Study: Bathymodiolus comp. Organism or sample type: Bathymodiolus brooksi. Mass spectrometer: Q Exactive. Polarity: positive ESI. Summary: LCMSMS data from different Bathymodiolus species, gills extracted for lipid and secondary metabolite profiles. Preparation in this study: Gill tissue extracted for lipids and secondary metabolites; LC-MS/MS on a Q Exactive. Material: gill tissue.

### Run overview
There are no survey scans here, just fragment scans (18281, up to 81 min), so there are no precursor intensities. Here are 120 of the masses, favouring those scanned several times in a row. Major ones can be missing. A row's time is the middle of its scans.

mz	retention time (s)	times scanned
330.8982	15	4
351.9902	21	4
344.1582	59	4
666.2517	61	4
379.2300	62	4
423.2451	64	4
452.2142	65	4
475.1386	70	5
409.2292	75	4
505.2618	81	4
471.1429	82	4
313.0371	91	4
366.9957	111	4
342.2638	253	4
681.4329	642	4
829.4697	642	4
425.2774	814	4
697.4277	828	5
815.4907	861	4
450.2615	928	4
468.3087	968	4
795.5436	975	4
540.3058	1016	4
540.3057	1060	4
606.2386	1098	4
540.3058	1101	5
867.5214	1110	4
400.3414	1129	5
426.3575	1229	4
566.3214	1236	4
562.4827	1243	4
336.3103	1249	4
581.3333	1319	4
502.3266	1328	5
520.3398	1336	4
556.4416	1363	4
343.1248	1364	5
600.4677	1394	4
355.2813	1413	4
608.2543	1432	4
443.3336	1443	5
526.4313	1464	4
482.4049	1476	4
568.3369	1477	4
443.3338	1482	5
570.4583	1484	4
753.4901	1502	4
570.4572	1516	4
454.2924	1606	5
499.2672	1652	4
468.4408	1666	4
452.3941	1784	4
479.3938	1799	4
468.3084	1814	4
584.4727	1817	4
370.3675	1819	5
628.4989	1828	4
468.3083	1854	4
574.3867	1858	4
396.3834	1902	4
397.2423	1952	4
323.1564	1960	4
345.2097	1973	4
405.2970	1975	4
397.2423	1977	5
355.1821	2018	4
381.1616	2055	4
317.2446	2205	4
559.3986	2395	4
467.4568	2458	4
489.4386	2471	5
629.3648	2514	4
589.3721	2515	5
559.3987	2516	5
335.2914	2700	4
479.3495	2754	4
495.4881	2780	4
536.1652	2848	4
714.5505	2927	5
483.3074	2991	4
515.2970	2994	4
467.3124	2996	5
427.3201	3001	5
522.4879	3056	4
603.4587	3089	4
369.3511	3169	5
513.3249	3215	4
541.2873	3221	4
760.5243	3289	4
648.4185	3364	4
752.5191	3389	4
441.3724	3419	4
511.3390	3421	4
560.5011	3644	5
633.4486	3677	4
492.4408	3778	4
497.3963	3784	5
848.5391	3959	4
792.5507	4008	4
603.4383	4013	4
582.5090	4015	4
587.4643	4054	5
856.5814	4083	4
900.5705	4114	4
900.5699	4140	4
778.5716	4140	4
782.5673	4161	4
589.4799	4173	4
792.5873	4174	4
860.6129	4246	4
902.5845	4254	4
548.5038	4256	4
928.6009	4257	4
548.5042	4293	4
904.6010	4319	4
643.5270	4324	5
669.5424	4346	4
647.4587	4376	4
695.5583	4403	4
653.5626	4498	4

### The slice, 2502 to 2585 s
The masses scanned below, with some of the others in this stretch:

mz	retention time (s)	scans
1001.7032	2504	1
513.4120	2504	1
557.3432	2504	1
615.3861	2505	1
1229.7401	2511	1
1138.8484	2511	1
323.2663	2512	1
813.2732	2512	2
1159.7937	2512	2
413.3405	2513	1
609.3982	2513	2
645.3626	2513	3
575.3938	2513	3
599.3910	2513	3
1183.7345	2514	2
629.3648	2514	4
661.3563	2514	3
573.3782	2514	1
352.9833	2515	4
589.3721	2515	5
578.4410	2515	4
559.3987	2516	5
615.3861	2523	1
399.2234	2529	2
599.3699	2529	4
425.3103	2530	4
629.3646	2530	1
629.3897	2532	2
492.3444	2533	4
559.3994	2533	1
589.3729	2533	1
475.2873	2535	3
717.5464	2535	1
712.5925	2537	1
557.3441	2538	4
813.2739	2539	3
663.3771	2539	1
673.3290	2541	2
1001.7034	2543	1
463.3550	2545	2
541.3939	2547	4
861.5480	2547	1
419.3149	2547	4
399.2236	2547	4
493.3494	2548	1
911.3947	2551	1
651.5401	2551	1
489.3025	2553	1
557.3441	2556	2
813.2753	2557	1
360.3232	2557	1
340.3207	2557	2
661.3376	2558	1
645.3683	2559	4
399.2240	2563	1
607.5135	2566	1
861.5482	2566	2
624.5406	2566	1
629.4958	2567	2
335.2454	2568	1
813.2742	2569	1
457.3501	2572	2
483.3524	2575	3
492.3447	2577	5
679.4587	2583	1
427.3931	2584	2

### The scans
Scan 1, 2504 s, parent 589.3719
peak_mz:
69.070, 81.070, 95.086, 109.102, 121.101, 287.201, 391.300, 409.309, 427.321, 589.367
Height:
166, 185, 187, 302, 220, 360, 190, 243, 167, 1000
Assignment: Precursor loses C6H10O5 to 427.321, C6H12O6 to 409.309. Fragments with one fitting formula: 121.101 C9H13+, 109.102 C8H13+, 95.086 C7H11+, 81.070 C6H9+, 69.070 C5H9+.

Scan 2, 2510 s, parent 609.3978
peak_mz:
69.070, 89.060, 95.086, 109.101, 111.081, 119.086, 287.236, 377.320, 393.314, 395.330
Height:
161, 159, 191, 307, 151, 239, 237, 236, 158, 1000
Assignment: Fragments with one fitting formula: 119.086 C9H11+, 111.081 C7H11O+, 109.101 C8H13+, 95.086 C7H11+, 89.060 C4H9O2+, 69.070 C5H9+.

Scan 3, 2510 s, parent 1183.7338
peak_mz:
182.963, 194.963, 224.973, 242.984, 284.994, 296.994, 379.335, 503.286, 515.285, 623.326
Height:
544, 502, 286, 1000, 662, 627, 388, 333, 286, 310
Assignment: No annotation.

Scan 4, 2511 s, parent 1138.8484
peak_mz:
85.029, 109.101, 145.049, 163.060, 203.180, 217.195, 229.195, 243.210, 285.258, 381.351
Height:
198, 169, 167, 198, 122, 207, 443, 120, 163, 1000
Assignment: Likely formula C34H56O6 ([2M+NH4]+, ion C68H116NO12+). Likely class: Steroids and steroid derivatives. This ion alone may not settle the call.
Peak formulas, by exact mass:
- 85.029: C4H5O2+
- 109.101: C8H13+
- 145.049: C6H9O4+
- 163.060: C6H11O5+
- 203.180: C15H23+
- 229.195: C17H25+
- 285.258: C21H33+

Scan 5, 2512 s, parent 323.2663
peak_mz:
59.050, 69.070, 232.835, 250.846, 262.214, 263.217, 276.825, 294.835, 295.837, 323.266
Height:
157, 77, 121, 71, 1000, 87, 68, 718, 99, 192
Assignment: Fragments with one fitting formula: 69.070 C5H9+.

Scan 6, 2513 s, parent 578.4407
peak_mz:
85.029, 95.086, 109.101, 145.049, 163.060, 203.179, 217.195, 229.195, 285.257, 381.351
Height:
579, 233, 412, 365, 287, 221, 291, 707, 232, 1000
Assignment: Likely formula C34H56O6 ([M+NH4]+, ion C34H60NO6+). Likely class: Steroids and steroid derivatives.
Peak formulas, by exact mass:
- 85.029: C4H5O2+
- 95.086: C7H11+
- 109.101: C8H13+
- 145.049: C6H9O4+
- 163.060: C6H11O5+
- 203.179: C15H23+
- 217.195: C16H25+
- 229.195: C17H25+

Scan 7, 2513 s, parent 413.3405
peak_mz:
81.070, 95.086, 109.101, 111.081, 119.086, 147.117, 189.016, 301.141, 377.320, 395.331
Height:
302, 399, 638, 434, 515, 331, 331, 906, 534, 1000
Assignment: Likely formula C28H44O2 ([M+H]+, ion C28H45O2+).
Possible structures for C28H44O2 [M+H]+ (probability):
- 1alpha-hydroxyvitamin D2, C=C1C(=CC=C2CCCC3(C)C2CCC3C(C)C=CC(C)C(C)C)CC(O)CC1O, p=0.09
- 25-hydroxyvitamin D2, C=C1CCC(O)CC1=CC=C1CCCC2(C)C1CCC2C(C)C=CC(C)C(C)(C)O, p=0.08
- CC1C(O)CCC2(C)C1CCC1(C)C3CCC4(C)CCC(C)(C)CC4C3=CC(=O)C12, p=0.05
- C=C1CC(=C)C(O)CC1=CC=C1CCCC2(C)C1CCC2C(C)CCCC(C)(C)O, p=0.04
- other, p=0.74
Peak formulas, by exact mass:
- 81.070: C6H9+
- 95.086: C7H11+
- 109.101: C8H13+
- 111.081: C7H11O+
- 119.086: C9H11+
- 147.117: C11H15+

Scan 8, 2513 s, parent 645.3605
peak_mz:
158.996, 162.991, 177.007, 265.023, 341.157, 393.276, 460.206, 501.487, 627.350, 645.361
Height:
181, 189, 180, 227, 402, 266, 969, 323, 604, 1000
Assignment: Unknown.

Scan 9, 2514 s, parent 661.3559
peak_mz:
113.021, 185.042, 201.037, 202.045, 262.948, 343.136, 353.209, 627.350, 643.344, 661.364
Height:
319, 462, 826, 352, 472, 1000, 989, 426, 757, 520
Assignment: Unassigned.

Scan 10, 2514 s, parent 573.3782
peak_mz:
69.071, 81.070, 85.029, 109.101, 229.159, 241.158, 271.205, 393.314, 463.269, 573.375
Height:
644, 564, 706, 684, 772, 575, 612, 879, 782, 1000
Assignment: Fragments with one fitting formula: 109.101 C8H13+, 85.029 C4H5O2+, 81.070 C6H9+, 69.071 C5H9+.

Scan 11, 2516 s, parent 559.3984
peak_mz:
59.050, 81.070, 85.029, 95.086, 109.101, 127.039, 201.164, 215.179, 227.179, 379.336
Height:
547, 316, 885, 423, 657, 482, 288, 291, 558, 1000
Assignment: The ion is C34H55O6+. Likely class: Steroids and steroid derivatives.
Peak formulas, by exact mass:
- 59.050: C3H7O+
- 81.070: C6H9+
- 85.029: C4H5O2+
- 95.086: C7H11+
- 109.101: C8H13+
- 127.039: C6H7O3+
- 201.164: C15H21+
- 215.179: C16H23+
- 227.179: C17H23+

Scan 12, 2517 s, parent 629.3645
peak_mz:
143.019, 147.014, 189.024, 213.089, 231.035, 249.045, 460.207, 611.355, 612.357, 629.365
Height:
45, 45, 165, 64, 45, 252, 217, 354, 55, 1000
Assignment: Precursor loses H2O to 611.355.

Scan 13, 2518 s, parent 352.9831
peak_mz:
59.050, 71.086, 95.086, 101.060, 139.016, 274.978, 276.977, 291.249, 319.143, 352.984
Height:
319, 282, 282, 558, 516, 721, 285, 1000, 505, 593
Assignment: Fragments with one fitting formula: 101.060 C5H9O2+, 95.086 C7H11+, 71.086 C5H11+.

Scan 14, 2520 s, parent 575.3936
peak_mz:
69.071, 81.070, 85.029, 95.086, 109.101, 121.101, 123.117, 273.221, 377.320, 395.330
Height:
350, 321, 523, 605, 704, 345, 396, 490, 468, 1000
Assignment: Likely formula C34H54O7 ([M+H]+, ion C34H55O7+).
Peak formulas, by exact mass:
- 69.071: C5H9+
- 81.070: C6H9+
- 85.029: C4H5O2+
- 95.086: C7H11+
- 109.101: C8H13+
- 121.101: C9H13+
- 123.117: C9H15+
- 273.221: C19H29O+

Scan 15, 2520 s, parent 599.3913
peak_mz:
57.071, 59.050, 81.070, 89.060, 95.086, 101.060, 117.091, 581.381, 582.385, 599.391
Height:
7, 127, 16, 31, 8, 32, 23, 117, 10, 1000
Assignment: Fragments with one fitting formula: 117.091 C6H13O2+, 101.060 C5H9O2+, 95.086 C7H11+, 89.060 C4H9O2+, 81.070 C6H9+.

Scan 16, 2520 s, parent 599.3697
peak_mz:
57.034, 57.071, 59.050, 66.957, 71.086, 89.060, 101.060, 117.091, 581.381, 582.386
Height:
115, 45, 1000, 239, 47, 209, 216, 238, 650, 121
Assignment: Likely formula C34H56O6 ([M+K]+, ion C34H56KO6+). Likely class: Steroids and steroid derivatives. This ion alone may not settle the call.
Peak formulas, by exact mass:
- 57.034: C3H5O+
- 57.071: C4H9+
- 59.050: C3H7O+
- 71.086: C5H11+
- 101.060: C5H9O2+
- 117.091: C6H13O2+

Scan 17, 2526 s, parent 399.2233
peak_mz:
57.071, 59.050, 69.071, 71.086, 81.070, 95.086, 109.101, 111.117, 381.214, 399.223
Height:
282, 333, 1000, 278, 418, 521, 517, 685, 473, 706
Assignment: Tentative formulas, best first: C18H31N4O6+, score 0.88. Top candidate: [M+H]+ of C18H30N4O6. Assuming C18H31N4O6+: assigned product ions: 381.214 C18H29N4O5+, 111.117 C8H15+, 109.101 C8H13+, 95.086 C7H11+, 81.070 C6H9+, 71.086 C5H11+, 69.071 C5H9+, 59.050 C3H7O+, 57.071 C4H9+. Precursor loses H2O to 381.214.

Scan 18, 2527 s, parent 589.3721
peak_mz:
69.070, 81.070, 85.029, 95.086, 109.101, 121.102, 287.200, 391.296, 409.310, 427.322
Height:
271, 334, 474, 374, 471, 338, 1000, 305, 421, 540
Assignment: Best ion formula, uncertain: C34H53O8+. A better scan would help confirm this.
Peak formulas, by exact mass:
- 69.070: C5H9+
- 81.070: C6H9+
- 85.029: C4H5O2+
- 95.086: C7H11+
- 109.101: C8H13+
- 121.102: C9H13+
- 427.322: C28H43O3+

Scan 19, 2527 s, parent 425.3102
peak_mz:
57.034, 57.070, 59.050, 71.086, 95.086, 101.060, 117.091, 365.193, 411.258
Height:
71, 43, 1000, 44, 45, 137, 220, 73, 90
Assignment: [M+H]+ of C21H44O8; probably PPG (7), CC(O)COC(C)COC(C)COC(C)COC(C)COC(C)COC(C)CO or a near isomer. Likely class: Organooxygen compounds.
Possible structures for C21H44O8 [M+H]+ (probability):
- PPG (7), CC(O)COC(C)COC(C)COC(C)COC(C)COC(C)COC(C)CO, p=0.33
- CC(O)COCC(C)OCC(C)OCC(C)OCC(C)OCC(C)OCC(C)O, p=0.06
- other, p=0.61
Peak formulas, by exact mass:
- 57.034: C3H5O+
- 57.070: C4H9+
- 59.050: C3H7O+
- 71.086: C5H11+
- 95.086: C7H11+
- 101.060: C5H9O2+
- 117.091: C6H13O2+

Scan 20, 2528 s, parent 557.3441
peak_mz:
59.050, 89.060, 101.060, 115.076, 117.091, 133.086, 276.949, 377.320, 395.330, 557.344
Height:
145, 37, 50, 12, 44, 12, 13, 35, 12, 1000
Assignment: Fragments with one fitting formula: 117.091 C6H13O2+, 115.076 C6H11O2+, 101.060 C5H9O2+, 89.060 C4H9O2+.

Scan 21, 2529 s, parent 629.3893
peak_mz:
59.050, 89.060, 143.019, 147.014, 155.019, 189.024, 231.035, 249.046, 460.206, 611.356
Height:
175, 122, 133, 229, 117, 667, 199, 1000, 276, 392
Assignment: Fragments with one fitting formula: 89.060 C4H9O2+, 59.050 C3H7O+.

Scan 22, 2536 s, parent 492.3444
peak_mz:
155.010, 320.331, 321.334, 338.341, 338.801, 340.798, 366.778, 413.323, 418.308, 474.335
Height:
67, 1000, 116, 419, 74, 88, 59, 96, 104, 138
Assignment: The ion is C25H51NO6P+.

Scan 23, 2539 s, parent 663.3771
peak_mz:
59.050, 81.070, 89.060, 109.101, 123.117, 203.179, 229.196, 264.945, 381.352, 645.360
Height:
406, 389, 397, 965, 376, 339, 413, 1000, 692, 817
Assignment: Fragments with one fitting formula: 123.117 C9H15+, 109.101 C8H13+, 89.060 C4H9O2+, 81.070 C6H9+.

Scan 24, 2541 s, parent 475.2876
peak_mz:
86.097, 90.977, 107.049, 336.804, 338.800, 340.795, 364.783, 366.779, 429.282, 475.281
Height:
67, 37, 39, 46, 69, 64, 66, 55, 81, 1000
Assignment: Fragments with one fitting formula: 107.049 C7H7O+, 86.097 C5H12N+.

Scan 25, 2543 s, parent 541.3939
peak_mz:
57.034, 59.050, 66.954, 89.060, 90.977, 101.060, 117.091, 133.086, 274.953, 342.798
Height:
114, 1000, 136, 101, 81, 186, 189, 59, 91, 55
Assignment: [M+H]+ of C27H56O10; best candidate, uncertain: PPG (9), CC(O)COC(C)COC(C)COC(C)COC(C)COC(C)COC(C)COC(C)COC(C)CO. Likely class: Organooxygen compounds.
Possible structures for C27H56O10 [M+H]+ (probability):
- PPG (9), CC(O)COC(C)COC(C)COC(C)COC(C)COC(C)COC(C)COC(C)COC(C)CO, p=0.62
- other, p=0.38
Peak formulas, by exact mass:
- 57.034: C3H5O+
- 59.050: C3H7O+
- 89.060: C4H9O2+
- 101.060: C5H9O2+
- 117.091: C6H13O2+
- 133.086: C6H13O3+

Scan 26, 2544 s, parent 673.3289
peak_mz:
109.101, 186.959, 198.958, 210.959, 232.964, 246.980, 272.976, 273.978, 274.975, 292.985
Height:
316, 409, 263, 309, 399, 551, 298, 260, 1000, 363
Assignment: Fragments with one fitting formula: 109.101 C8H13+.

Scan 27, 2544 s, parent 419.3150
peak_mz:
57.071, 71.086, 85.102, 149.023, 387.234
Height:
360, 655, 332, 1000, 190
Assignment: Fragments with one fitting formula: 149.023 C8H5O3+, 85.102 C6H13+, 71.086 C5H11+.

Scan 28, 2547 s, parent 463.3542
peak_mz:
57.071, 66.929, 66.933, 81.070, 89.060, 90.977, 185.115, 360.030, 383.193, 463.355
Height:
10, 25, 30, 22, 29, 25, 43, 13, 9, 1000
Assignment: Fragments with one fitting formula: 89.060 C4H9O2+, 81.070 C6H9+.

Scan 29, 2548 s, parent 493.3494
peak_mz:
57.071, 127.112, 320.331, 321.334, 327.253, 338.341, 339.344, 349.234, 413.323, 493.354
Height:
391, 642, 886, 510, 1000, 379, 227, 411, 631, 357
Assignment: The ion is C27H50NaO6+.

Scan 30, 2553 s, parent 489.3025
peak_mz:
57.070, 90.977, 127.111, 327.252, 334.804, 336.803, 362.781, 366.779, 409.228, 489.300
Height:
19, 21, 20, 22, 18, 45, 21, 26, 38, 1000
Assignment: Precursor loses C6H10O5 to 327.252. Fragments with one fitting formula: 57.070 C4H9+.

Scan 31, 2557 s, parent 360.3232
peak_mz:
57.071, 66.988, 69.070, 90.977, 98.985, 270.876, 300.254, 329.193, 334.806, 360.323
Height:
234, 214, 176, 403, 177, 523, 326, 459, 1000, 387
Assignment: The ion is C22H43NNaO+. This ion alone may not settle the call.

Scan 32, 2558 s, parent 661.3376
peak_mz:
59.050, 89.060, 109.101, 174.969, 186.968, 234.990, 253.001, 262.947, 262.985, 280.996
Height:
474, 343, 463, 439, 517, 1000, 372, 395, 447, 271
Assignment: Fragments with one fitting formula: 109.101 C8H13+, 89.060 C4H9O2+.

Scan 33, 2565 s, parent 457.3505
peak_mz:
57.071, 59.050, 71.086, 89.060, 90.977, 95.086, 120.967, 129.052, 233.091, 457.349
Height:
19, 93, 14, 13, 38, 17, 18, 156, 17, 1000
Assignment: Fragments with one fitting formula: 95.086 C7H11+, 89.060 C4H9O2+, 71.086 C5H11+.

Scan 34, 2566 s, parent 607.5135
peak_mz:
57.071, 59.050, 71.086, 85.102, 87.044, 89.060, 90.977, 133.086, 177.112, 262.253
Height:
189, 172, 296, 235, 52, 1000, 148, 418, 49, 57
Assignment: Fragments with one fitting formula: 89.060 C4H9O2+, 87.044 C4H7O2+, 85.102 C6H13+, 71.086 C5H11+, 59.050 C3H7O+, 57.071 C4H9+.

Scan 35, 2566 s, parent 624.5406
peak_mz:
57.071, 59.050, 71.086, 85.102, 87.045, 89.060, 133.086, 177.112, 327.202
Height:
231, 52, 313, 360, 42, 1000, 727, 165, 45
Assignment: Best ion formula, uncertain: C34H74NO8+. Likely class: Organooxygen compounds.
Possible structures for C34H70O8 [M+NH4]+ (probability):
- CCCCCCCCCCOCCOCCOCCOCCOCCOCCOCCOCCCCCCCCCC, p=0.30
- CC(C)CCCC(C)CCCC(C)CCCC(C)CCOCCOCCOCCOCCOCCOCCOCCO, p=0.06
- CCCCCCCCCCCCCCCCCCCCOCCOCCOCCOCCOCCOCCOCCO (in silico), p=0.06
- other, p=0.58
Peak formulas, by exact mass:
- 57.071: C4H9+
- 59.050: C3H7O+
- 71.086: C5H11+
- 85.102: C6H13+
- 87.045: C4H7O2+
- 327.202: C14H31O8+

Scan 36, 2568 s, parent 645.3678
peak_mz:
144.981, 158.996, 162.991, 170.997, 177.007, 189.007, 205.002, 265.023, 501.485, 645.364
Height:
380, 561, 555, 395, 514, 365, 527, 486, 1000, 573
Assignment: No annotation.

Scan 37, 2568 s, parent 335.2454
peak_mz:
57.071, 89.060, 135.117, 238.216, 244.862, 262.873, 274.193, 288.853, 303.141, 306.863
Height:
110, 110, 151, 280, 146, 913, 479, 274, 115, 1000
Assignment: Fragments with one fitting formula: 135.117 C10H15+, 89.060 C4H9O2+.

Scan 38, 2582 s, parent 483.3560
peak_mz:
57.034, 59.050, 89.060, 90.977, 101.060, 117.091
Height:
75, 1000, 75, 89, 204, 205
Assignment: Best ion formula, uncertain: C23H52N2O6P+. This ion alone may not settle the call.
Peak formulas, by exact mass:
- 57.034: C3H5O+
- 59.050: C3H7O+
- 101.060: C5H9O2+
- 117.091: C6H13O2+

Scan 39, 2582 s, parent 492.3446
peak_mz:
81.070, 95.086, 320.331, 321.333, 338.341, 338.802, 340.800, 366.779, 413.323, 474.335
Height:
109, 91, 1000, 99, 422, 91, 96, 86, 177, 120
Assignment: The ion is C25H51NO6P+.

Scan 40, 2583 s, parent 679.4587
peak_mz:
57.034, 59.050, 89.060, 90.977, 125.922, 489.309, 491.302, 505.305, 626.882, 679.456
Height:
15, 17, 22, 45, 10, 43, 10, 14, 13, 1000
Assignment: Fragments with one fitting formula: 89.060 C4H9O2+, 59.050 C3H7O+, 57.034 C3H5O+.

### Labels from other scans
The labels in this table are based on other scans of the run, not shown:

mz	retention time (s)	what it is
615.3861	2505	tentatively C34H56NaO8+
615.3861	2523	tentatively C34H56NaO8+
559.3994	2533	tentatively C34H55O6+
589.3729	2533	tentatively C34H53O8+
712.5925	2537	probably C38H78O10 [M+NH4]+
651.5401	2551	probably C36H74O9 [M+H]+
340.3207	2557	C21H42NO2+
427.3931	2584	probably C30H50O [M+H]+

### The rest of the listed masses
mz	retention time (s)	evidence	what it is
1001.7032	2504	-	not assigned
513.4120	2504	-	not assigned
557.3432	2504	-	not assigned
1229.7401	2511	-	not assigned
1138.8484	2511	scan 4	probably C34H56O6 [2M+NH4]+
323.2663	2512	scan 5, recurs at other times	not assigned (perhaps background, or a peak's tail)
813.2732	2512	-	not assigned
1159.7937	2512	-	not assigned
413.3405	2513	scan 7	probably C28H44O2 [M+H]+
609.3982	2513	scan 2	not assigned
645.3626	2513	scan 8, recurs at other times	not assigned (perhaps background, or a peak's tail)
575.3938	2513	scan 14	probably C34H54O7 [M+H]+
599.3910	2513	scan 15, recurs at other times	not assigned (perhaps background, or a peak's tail)
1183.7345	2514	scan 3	not assigned
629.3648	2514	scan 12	not assigned
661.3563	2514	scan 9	not assigned
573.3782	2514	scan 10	not assigned
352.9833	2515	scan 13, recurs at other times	not assigned (perhaps background, or a peak's tail)
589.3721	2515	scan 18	tentatively C34H53O8+
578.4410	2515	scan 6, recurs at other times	probably C34H56O6 [M+NH4]+ (perhaps background, or a peak's tail)
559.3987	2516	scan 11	C34H55O6+
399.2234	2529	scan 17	not assigned
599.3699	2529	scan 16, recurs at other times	probably C34H56O6 [M+K]+ (perhaps background, or a peak's tail)
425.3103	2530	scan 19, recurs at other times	likely PPG (7) or an isomer, C21H44O8 [M+H]+, usually a lab contaminant (perhaps background, or a peak's tail)
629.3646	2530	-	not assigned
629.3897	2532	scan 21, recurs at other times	not assigned (perhaps background, or a peak's tail)
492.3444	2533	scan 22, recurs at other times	probably C25H51NO6P+ (perhaps background, or a peak's tail)
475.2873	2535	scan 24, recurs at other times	not assigned (perhaps background, or a peak's tail)
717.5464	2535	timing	probably [M+Na]+ of the molecule that gives 712.5925 (C38H78O10)
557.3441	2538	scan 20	not assigned
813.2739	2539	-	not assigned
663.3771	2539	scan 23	not assigned
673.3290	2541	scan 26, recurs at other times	not assigned (perhaps background, or a peak's tail)
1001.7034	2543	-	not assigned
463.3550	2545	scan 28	not assigned
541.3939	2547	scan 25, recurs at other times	tentatively PPG (9), C27H56O10 [M+H]+, usually a lab contaminant (perhaps background, or a peak's tail)
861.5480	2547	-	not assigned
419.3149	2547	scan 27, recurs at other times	not assigned (perhaps background, or a peak's tail)
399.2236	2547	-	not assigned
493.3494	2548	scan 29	probably C27H50NaO6+
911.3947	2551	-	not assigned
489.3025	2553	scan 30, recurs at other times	not assigned (perhaps background, or a peak's tail)
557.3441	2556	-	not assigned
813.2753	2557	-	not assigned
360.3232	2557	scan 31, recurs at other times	probably C22H43NNaO+ (perhaps background, or a peak's tail)
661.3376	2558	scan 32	not assigned
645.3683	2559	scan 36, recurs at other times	not assigned (perhaps background, or a peak's tail)
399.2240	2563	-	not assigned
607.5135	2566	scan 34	not assigned
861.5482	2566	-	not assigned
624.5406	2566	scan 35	tentatively C34H74NO8+
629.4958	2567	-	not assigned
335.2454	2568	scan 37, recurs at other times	not assigned (perhaps background, or a peak's tail)
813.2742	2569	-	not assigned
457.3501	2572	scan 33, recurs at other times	not assigned (perhaps background, or a peak's tail)
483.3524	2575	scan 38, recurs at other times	tentatively C23H52N2O6P+ (perhaps background, or a peak's tail)
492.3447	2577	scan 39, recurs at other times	probably C25H51NO6P+ (perhaps background, or a peak's tail)
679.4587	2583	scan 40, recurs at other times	not assigned (perhaps background, or a peak's tail)

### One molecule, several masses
- At 2537 s, 2 masses probably come from one molecule, C38H78O10: 712.5925 [M+NH4]+ and 717.5464 [M+Na]+.